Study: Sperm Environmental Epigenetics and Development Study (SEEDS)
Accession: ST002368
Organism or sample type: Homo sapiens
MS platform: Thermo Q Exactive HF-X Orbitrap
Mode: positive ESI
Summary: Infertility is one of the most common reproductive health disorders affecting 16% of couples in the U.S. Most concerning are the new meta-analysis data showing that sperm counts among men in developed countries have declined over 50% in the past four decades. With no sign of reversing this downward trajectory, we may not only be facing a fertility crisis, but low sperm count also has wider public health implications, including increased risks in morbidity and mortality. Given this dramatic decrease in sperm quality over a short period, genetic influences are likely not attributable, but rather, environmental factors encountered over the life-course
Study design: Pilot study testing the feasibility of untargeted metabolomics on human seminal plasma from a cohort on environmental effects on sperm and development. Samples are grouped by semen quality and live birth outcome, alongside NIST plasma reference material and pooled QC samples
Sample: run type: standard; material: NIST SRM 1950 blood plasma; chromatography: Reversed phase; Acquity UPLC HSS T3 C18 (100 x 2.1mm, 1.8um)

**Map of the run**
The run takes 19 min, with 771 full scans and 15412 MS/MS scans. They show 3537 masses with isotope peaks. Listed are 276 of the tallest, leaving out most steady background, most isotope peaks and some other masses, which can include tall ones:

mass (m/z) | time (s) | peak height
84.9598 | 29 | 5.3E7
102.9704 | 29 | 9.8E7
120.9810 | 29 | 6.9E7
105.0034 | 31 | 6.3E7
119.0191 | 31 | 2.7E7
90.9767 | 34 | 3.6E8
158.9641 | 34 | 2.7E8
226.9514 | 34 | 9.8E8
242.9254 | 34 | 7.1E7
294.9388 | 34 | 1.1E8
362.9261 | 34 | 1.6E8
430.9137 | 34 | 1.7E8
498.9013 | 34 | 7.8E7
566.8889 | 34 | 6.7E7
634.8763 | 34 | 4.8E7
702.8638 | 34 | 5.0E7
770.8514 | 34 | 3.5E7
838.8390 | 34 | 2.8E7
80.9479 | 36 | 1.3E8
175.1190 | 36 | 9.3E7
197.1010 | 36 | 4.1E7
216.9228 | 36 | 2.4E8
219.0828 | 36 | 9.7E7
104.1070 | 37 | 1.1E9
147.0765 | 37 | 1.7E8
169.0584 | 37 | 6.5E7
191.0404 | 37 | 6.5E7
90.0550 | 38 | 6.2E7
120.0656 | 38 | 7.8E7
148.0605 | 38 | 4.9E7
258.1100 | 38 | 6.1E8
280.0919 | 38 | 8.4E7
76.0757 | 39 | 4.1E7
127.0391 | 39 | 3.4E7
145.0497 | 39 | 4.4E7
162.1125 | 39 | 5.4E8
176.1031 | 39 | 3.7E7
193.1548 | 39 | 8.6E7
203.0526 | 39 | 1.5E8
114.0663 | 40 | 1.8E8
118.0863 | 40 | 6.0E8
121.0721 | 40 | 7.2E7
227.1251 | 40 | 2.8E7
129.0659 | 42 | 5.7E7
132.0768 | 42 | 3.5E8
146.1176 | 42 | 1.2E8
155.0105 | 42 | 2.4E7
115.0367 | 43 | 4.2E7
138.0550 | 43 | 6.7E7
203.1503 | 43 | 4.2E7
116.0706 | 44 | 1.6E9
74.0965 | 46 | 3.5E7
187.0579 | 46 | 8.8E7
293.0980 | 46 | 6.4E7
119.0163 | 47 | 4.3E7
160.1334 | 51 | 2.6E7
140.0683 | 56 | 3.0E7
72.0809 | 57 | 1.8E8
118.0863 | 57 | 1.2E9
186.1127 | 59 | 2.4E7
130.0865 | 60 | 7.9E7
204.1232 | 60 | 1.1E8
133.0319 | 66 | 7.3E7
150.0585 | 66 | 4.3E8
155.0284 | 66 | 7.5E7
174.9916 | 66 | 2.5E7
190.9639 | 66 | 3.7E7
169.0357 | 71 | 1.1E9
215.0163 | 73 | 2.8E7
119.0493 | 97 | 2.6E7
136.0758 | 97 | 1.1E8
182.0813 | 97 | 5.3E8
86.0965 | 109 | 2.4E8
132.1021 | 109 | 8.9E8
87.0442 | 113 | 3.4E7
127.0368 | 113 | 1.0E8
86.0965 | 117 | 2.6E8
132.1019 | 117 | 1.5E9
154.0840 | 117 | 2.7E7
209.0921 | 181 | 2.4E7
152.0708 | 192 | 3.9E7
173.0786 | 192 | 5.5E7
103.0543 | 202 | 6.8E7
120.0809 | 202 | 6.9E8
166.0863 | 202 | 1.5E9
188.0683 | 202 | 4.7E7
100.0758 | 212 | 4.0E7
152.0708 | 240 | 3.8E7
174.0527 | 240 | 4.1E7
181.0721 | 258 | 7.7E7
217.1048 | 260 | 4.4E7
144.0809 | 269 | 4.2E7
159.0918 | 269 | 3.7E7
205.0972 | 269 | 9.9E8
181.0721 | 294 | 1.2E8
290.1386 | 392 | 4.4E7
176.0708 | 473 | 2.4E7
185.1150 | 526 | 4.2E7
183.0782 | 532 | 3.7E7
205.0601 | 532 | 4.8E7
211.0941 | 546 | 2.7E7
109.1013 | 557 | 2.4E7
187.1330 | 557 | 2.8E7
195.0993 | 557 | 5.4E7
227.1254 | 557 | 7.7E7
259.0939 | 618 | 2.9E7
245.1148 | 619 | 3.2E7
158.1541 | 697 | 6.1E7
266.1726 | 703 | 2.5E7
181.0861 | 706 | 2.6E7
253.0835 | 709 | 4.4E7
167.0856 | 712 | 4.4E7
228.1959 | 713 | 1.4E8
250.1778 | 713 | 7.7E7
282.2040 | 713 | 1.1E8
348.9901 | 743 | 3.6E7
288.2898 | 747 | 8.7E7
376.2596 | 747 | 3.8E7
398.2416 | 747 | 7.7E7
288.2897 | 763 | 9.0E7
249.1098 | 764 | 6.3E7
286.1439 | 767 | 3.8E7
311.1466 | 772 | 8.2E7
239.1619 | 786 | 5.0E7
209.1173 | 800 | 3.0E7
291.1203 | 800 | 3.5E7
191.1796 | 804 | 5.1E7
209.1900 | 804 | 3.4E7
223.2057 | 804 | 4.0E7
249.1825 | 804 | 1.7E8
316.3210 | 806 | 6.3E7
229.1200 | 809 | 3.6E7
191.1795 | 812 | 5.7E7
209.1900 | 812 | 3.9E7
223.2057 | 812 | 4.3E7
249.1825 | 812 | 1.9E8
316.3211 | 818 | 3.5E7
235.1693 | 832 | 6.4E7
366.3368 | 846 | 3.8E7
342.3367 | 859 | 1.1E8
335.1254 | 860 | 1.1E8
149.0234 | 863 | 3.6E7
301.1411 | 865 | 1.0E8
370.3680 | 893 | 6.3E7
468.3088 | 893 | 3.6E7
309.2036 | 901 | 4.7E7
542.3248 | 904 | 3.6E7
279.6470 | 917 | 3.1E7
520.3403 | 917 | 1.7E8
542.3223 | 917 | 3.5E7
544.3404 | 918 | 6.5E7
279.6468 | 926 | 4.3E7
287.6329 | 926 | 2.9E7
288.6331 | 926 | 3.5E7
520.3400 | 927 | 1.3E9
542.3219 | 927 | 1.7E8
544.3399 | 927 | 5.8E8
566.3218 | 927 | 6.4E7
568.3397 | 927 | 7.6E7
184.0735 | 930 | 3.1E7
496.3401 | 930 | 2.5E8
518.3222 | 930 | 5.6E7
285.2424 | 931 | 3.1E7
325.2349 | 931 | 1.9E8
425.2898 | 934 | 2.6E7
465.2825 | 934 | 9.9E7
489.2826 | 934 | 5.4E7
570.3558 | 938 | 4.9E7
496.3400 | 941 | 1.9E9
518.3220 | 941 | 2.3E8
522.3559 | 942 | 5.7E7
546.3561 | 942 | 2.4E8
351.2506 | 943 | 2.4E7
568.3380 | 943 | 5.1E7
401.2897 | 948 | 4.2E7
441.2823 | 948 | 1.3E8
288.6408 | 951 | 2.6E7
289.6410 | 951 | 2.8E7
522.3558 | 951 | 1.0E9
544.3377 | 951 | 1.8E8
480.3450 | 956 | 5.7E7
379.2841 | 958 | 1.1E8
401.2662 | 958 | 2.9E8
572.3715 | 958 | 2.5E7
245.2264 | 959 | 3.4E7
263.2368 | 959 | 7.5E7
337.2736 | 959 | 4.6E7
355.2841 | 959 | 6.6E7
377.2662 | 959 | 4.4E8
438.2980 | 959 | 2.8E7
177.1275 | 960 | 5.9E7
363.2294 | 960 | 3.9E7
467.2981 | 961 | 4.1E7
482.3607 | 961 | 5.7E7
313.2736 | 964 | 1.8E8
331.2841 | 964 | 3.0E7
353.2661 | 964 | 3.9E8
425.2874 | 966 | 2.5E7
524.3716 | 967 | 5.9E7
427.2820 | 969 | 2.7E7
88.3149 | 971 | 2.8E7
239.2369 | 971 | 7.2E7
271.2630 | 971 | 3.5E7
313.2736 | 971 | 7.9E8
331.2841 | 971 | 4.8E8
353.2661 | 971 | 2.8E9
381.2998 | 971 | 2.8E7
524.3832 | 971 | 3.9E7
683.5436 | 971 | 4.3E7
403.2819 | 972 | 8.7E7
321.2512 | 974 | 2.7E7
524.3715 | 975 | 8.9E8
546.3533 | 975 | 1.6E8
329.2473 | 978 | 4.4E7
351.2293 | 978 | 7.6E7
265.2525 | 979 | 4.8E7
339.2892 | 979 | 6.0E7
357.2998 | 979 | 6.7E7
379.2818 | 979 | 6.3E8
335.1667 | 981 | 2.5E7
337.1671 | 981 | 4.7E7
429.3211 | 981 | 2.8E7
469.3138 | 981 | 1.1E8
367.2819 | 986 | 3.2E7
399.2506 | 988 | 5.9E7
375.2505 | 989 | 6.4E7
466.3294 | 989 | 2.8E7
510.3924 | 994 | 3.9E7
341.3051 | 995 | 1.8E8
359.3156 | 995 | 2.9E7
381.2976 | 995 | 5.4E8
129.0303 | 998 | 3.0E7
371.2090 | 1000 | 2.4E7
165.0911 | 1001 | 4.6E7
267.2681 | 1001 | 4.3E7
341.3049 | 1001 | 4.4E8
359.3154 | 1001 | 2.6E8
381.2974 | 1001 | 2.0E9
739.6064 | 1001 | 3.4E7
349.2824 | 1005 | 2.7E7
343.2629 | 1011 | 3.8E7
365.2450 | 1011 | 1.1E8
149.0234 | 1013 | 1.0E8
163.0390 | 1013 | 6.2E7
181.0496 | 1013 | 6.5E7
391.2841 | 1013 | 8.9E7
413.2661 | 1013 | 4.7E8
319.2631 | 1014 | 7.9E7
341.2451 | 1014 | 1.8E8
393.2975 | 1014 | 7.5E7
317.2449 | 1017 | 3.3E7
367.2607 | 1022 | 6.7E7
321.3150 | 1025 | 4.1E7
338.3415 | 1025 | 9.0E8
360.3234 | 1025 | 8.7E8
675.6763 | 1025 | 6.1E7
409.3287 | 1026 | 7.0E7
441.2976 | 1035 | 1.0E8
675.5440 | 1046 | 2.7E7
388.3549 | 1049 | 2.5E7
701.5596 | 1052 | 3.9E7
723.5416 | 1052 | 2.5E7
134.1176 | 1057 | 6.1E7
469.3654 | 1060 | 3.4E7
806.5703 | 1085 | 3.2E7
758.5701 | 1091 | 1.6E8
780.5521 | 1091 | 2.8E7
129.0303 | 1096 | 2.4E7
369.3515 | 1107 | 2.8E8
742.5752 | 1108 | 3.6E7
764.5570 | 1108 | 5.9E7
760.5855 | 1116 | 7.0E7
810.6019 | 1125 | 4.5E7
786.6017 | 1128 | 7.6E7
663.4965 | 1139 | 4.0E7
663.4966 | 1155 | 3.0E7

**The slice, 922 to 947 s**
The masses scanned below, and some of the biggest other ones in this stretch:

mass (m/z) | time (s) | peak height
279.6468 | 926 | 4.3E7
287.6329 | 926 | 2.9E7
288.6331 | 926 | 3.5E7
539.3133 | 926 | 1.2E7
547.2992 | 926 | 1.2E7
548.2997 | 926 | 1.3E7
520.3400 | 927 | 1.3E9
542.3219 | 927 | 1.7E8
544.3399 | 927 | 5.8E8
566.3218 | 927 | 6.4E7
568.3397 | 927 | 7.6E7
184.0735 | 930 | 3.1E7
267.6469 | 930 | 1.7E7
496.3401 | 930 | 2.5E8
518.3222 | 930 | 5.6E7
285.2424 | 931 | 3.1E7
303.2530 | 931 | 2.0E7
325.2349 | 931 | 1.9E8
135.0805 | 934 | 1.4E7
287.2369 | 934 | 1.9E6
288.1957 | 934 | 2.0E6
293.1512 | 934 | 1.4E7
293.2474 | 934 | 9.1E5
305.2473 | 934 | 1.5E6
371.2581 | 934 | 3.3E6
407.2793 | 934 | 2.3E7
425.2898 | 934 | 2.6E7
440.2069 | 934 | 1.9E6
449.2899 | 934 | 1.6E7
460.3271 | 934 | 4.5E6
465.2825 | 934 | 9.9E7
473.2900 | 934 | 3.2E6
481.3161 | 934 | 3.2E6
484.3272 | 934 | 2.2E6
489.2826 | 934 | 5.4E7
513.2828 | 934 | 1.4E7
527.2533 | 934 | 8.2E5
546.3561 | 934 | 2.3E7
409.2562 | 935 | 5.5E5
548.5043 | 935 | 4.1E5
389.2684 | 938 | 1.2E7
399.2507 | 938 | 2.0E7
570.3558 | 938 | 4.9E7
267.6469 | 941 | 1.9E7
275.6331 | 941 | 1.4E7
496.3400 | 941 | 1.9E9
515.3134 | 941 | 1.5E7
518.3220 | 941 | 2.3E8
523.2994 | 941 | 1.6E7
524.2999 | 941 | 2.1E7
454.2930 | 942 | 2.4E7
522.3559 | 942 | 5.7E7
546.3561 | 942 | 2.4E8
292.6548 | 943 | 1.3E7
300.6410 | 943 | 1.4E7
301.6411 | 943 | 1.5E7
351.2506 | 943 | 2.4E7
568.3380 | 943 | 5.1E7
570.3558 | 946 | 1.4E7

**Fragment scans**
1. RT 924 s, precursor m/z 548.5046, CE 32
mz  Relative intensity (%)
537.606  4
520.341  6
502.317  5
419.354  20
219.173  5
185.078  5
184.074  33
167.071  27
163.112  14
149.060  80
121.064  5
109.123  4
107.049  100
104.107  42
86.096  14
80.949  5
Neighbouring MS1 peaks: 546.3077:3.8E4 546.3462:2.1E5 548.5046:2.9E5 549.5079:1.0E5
Ranked ion formulas (unconfirmed): C35H66NO3+ 0.87. Top candidate: [M+H]+ of C35H65NO3. Under C35H66NO3+: assigned product ions: 149.060 C9H9O2+, 107.049 C7H7O+, 104.107 C5H14NO+.

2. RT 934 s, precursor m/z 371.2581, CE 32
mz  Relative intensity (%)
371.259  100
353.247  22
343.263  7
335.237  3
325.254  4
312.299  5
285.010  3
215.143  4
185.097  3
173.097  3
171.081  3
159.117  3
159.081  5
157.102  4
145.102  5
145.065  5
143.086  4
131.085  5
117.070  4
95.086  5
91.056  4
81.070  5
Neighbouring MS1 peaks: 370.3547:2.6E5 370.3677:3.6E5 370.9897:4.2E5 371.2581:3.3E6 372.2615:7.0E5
Fragment formulas: 353.247 C24H33O2+, 343.263 C23H35O2+, 145.065 C10H9O+, 131.085 C10H11+. The ion is C24H35O3+. Estimated probability 0.98.

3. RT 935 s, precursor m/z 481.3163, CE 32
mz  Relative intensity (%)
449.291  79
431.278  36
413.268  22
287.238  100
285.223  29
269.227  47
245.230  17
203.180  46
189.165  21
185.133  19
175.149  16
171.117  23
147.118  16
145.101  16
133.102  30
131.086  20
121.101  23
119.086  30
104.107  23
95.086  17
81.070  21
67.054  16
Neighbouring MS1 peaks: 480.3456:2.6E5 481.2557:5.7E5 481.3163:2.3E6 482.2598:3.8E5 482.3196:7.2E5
Peaks explained: 449.291 C26H41O6+, 287.238 C20H31O+, 269.227 C20H29+, 203.180 C15H23+. C27H45O7+; most likely C27H44O7 as [M+H]+. No structure assigned. Estimated probability 0.94.

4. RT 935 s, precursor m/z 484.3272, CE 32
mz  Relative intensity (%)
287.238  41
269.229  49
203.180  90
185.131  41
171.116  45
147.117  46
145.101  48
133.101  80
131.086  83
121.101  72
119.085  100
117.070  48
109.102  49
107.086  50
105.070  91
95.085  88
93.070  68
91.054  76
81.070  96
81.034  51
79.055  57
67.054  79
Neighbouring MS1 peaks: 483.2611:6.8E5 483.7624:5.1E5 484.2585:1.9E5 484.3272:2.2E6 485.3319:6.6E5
Best ion formula, uncertain: C26H46NO7+. Estimated probability 0.87.

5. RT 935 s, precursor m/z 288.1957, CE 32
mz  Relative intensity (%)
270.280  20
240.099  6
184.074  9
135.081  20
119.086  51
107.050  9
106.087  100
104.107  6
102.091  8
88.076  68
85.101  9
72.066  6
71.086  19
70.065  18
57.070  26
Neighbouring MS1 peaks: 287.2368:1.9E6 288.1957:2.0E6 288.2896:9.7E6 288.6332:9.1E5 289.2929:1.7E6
Peaks explained: 119.086 C9H11+, 57.070 C4H9+. The ion is C18H26NO2+. Estimated probability 1.00.

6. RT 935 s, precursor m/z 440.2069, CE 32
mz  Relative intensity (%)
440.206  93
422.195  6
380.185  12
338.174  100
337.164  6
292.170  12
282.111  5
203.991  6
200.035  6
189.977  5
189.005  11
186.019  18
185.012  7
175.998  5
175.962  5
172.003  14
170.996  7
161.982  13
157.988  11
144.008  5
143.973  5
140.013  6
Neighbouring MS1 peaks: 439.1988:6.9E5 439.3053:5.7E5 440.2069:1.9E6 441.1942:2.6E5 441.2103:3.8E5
Ranked ion formulas (unconfirmed): C17H34N3O8S+ 0.44. Losses from the precursor: C2H4O2 to 380.185.

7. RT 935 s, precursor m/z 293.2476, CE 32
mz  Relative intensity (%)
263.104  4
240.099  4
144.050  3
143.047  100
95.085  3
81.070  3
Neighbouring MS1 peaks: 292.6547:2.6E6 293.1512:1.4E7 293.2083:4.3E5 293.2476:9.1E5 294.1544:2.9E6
The ion is C19H33O2+. Another ion of the same compound would help confirm this. Some main peaks are unassigned, so the spectrum may be mixed. The spectrum may be mixed.

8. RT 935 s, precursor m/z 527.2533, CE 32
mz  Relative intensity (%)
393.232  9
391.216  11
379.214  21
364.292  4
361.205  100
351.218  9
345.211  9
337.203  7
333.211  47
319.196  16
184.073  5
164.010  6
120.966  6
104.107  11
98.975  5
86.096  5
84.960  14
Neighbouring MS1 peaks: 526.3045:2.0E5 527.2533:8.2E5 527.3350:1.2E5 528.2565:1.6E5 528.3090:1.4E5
Ranked ion formulas (unconfirmed): C24H39N4O7S+ 0.20. Small ions: 104.107 C5H14NO+.

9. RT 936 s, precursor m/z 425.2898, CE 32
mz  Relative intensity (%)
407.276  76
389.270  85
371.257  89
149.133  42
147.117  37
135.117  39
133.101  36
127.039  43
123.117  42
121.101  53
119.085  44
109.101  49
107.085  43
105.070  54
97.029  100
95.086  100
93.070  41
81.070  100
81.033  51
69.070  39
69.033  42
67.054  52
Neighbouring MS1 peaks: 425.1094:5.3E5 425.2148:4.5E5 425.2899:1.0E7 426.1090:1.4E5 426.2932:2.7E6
The ion is C24H41O6+. Estimated probability 0.99.

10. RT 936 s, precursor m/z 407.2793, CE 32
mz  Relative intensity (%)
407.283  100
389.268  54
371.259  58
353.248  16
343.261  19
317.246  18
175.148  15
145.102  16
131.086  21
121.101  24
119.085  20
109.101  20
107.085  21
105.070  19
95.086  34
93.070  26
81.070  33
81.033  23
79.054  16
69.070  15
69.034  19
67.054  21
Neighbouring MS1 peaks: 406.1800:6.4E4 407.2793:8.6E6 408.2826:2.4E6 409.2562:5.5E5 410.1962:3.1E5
Assigned product ions: 389.268 C24H37O4+, 371.259 C24H35O3+, 121.101 C9H13+, 95.086 C7H11+, 93.070 C7H9+, 81.070 C6H9+. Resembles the [M+H-H2O]+ spectrum of Deoxycholic acid (CC(CCC(=O)O)C1CCC2C3CCC4CC(O)CCC4(C)C3CC(O)C12C, m/z 375.2894); the precursor differs by +O2. (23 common, 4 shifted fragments) That gives C24H39O5+. The scaffold is a hypothesis.

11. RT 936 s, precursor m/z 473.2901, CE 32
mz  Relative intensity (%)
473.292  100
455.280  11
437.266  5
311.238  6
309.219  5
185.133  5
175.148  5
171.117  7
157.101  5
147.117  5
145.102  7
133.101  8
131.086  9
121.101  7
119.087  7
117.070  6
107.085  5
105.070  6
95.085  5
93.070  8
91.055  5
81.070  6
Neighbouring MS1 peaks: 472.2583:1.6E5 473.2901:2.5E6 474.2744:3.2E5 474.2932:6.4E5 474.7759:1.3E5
Assigned ions: 455.280 C28H39O5+, 145.102 C11H13+, 133.101 C10H13+, 131.086 C10H11+, 119.087 C9H11+, 93.070 C7H9+. Level 3: related to the [M+H]+ ion of 9-acetyl-17-hydroxy-10,14-dimethyl-20-oxahexacyclo[11.9.0.0<2,10>.0<4,9>.0<14, 19>.0<19,21>]docosane, CC(=O)C12CCCCC1CC1C3CC4OC45CC(O)CCC5(C)C3CCC12C, with +C3H2O3 (+86.0004 Da). (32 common, 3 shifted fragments) Ion C28H41O6+, neutral C28H40O6. The formula is firmer than the structure.

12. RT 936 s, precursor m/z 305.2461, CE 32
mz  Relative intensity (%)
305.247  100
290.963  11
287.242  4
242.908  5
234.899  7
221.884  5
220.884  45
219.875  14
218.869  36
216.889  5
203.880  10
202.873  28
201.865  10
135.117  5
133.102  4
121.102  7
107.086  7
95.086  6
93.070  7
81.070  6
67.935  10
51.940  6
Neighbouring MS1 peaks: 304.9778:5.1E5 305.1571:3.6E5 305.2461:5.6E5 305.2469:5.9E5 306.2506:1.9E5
The ion is C18H34NaO2+. Another ion of the same compound would help confirm this. The spectrum may be mixed.

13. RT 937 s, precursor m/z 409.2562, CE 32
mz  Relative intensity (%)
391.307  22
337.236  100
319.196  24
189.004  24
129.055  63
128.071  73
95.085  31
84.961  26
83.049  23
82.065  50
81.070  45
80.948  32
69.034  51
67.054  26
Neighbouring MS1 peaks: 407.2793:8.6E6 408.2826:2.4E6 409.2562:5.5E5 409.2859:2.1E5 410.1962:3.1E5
Small ions: 128.071 C6H10NO2+, 82.065 C5H8N+, 81.070 C6H9+, 69.034 C4H5O+, 67.054 C5H7+.

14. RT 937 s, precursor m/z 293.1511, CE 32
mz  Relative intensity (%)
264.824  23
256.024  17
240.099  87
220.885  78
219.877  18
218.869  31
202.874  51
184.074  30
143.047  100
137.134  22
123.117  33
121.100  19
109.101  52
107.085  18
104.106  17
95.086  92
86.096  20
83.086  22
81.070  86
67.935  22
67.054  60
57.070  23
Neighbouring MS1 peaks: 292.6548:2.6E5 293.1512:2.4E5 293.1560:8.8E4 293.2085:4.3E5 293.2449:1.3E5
Small ions: 123.117 C9H15+, 109.101 C8H13+, 95.086 C7H11+, 81.070 C6H9+, 67.054 C5H7+. The spectrum may be mixed.

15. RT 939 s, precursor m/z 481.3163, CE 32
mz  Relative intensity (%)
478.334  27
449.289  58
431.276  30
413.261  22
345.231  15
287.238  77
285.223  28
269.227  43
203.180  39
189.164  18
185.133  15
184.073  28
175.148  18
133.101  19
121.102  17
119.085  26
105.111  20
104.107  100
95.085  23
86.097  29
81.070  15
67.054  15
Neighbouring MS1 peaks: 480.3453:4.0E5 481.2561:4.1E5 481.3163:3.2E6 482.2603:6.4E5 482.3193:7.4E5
Small ions: 133.101 C10H13+, 104.107 C5H14NO+, 95.085 C7H11+, 86.097 C5H12N+, 67.054 C5H7+.

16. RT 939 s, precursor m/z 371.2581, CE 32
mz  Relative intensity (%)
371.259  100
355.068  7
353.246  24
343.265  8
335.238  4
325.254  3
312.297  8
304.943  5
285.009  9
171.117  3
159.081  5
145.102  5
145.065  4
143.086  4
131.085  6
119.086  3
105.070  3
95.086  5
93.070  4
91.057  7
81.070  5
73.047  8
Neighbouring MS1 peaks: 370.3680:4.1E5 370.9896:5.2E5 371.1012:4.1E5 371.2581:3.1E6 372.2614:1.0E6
Appears at about the same time as scan 10, whose fragments include this mass, so it may be a piece formed before the scan. Without that clue: The ion is C24H35O3+. Estimated probability 0.95.

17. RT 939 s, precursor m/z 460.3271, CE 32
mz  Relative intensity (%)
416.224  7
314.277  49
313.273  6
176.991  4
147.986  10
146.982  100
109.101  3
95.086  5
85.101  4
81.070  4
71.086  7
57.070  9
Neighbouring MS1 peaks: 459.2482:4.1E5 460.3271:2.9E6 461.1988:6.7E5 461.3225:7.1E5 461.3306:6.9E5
The ion is C24H46NO7+. A better scan would help confirm this.

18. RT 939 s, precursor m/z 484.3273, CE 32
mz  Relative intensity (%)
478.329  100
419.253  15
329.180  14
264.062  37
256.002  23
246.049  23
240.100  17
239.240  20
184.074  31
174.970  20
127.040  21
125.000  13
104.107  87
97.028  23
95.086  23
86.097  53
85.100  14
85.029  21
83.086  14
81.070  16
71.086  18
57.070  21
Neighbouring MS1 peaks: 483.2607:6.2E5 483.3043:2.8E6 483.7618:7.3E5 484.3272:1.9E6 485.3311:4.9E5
Small ions: 104.107 C5H14NO+, 97.028 C5H5O2+, 95.086 C7H11+, 86.097 C5H12N+, 57.070 C4H9+.

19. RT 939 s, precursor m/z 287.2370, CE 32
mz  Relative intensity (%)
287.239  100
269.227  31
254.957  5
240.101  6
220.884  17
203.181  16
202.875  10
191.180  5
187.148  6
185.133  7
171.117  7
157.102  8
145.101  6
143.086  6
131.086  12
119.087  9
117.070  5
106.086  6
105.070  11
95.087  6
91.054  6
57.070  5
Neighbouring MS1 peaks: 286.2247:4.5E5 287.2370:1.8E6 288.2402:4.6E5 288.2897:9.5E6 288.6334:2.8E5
Fragment formulas: 269.227 C20H29+, 131.086 C10H11+, 105.070 C8H9+. The ion is C20H31O+. Estimated probability 1.00.

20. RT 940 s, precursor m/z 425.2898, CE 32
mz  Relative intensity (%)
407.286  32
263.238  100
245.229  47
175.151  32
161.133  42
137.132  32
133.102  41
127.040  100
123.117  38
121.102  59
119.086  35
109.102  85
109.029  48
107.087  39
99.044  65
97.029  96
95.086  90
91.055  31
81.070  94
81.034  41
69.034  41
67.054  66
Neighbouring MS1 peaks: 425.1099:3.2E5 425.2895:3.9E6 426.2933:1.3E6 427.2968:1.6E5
Elutes with scan 17, and the two masses fit one molecule, C24H42O7, as [M+NH4]+ there and [M+H-H2O]+ here. So this ion is probably C24H41O6+.

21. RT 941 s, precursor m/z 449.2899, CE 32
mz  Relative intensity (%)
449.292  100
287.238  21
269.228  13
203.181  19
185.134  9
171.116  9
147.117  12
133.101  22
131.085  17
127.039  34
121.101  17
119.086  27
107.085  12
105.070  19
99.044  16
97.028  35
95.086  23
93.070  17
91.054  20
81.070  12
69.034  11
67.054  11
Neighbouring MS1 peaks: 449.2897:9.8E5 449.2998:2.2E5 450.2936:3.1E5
Comes out with scan 4, and together they fit one molecule, C26H42O7, as [M+NH4]+ there and [M+H-H2O]+ here. The ion is then C26H41O6+.

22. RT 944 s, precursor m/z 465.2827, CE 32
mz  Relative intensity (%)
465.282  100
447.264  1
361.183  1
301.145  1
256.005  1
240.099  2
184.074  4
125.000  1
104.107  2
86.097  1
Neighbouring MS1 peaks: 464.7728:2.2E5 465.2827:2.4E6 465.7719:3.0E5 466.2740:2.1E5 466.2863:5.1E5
Appears at about the same time as scan 17, and together they fit one molecule, C24H42O7, as [M+NH4]+ there and [M+Na]+ here. Going by this scan only: Small ions: 104.107 C5H14NO+, 86.097 C5H12N+.

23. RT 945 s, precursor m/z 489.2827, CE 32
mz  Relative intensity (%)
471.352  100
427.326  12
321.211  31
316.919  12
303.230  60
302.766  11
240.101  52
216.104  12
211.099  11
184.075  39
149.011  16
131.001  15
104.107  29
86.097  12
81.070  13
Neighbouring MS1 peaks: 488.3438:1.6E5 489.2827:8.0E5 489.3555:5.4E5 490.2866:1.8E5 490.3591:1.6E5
Comes out with scan 4, and together they fit one molecule, C26H42O7, as [M+NH4]+ there and [M+Na]+ here. Without that clue: Small ions: 104.107 C5H14NO+, 81.070 C6H9+.

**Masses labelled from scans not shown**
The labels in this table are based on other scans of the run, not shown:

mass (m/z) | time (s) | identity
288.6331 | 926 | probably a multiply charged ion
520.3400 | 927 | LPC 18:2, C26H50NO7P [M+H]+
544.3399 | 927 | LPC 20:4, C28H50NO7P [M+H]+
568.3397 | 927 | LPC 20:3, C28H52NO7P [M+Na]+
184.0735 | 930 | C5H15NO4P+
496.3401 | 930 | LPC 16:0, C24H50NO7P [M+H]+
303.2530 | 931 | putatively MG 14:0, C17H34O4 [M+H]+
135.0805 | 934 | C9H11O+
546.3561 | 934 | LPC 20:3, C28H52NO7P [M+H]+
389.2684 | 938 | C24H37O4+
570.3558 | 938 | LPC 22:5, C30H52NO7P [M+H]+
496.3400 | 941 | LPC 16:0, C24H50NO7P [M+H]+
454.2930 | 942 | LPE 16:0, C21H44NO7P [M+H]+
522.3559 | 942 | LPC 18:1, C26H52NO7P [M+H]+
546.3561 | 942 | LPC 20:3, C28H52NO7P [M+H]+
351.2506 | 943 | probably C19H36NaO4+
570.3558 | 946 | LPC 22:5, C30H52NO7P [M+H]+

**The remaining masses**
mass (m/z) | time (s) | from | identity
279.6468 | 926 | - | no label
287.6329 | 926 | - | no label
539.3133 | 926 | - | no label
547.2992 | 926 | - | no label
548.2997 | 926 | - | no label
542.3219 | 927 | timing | probably [M+Na]+ of the molecule that gives 520.3400 (LPC 18:2)
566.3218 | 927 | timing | probably [M+Na]+ of the molecule that gives 544.3399 (LPC 20:4)
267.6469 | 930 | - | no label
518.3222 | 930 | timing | probably [M+Na]+ of the molecule that gives 496.3401 (LPC 16:0)
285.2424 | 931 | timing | probably [M+H-H2O]+ of the molecule that gives 303.2530 (putatively MG 14:0)
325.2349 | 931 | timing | probably [M+Na]+ of the molecule that gives 303.2530 (putatively MG 14:0)
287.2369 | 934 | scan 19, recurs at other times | C20H31O+ (perhaps background, or a peak's tail)
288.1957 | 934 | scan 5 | C18H26NO2+
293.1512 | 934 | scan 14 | no label
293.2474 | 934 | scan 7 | probably C19H33O2+ (the spectrum may be mixed)
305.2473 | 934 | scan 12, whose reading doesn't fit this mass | no label
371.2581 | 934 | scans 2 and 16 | C24H35O3+
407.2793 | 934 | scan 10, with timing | probably [M+H-2H2O]+ of the molecule that gives 460.3271 (C24H42O7)
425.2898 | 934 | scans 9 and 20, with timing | probably [M+H-H2O]+ of the molecule that gives 460.3271 (C24H42O7)
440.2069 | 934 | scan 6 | no label
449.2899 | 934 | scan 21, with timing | probably [M+H-H2O]+ of the molecule that gives 484.3272 (tentatively C26H42O7)
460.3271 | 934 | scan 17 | probably C24H46NO7+, which with 465.2825, 425.2898 and 407.2793 fits [M+NH4]+ of C24H42O7
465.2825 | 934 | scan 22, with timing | probably [M+Na]+ of the molecule that gives 460.3271 (C24H42O7)
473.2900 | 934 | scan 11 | probably C28H40O6 [M+H]+
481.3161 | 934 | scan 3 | probably C27H44O7 [M+H]+
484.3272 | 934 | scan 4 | tentatively C26H46NO7+, which with 489.2826 and 449.2899 fits [M+NH4]+ of C26H42O7
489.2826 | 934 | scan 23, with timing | probably [M+Na]+ of the molecule that gives 484.3272 (tentatively C26H42O7)
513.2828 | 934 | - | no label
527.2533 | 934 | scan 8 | no label
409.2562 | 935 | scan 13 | no label
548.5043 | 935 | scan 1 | no label
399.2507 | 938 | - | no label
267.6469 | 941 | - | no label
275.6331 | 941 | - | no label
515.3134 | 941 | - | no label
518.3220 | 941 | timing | probably [M+Na]+ of the molecule that gives 496.3400 (LPC 16:0)
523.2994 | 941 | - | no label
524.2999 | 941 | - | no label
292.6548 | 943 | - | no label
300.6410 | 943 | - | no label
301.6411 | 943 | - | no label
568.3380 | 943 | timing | probably [M+Na]+ of the molecule that gives 546.3561 (LPC 20:3)

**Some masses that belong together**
- At 927 s, 2 masses probably come from one molecule, LPC 18:2 (C26H50NO7P): 520.3400 [M+H]+ and 542.3219 [M+Na]+.
- At 927 s, 2 masses probably come from one molecule, LPC 20:4 (C28H50NO7P): 544.3399 [M+H]+ and 566.3218 [M+Na]+.
- At 930 s, 2 masses probably come from one molecule, LPC 16:0 (C24H50NO7P): 496.3401 [M+H]+ and 518.3222 [M+Na]+.
- At 931 s, 3 masses probably come from one molecule, putatively MG 14:0 (C17H34O4): 303.2530 [M+H]+, 325.2349 [M+Na]+ and 285.2424 [M+H-H2O]+.
- At 934 s, 4 masses probably come from one molecule, C24H42O7: 460.3271 [M+NH4]+, 465.2825 [M+Na]+, 425.2898 [M+H-H2O]+ and 407.2793 [M+H-2H2O]+.
- At 934 s, 3 masses probably come from one molecule, C26H42O7: 484.3272 [M+NH4]+, 489.2826 [M+Na]+ and 449.2899 [M+H-H2O]+.
- At 941 s, 2 masses probably come from one molecule, LPC 16:0 (C24H50NO7P): 496.3400 [M+H]+ and 518.3220 [M+Na]+.
- At 942 s, 2 masses probably come from one molecule, LPC 20:3 (C28H52NO7P): 546.3561 [M+H]+ and 568.3380 [M+Na]+.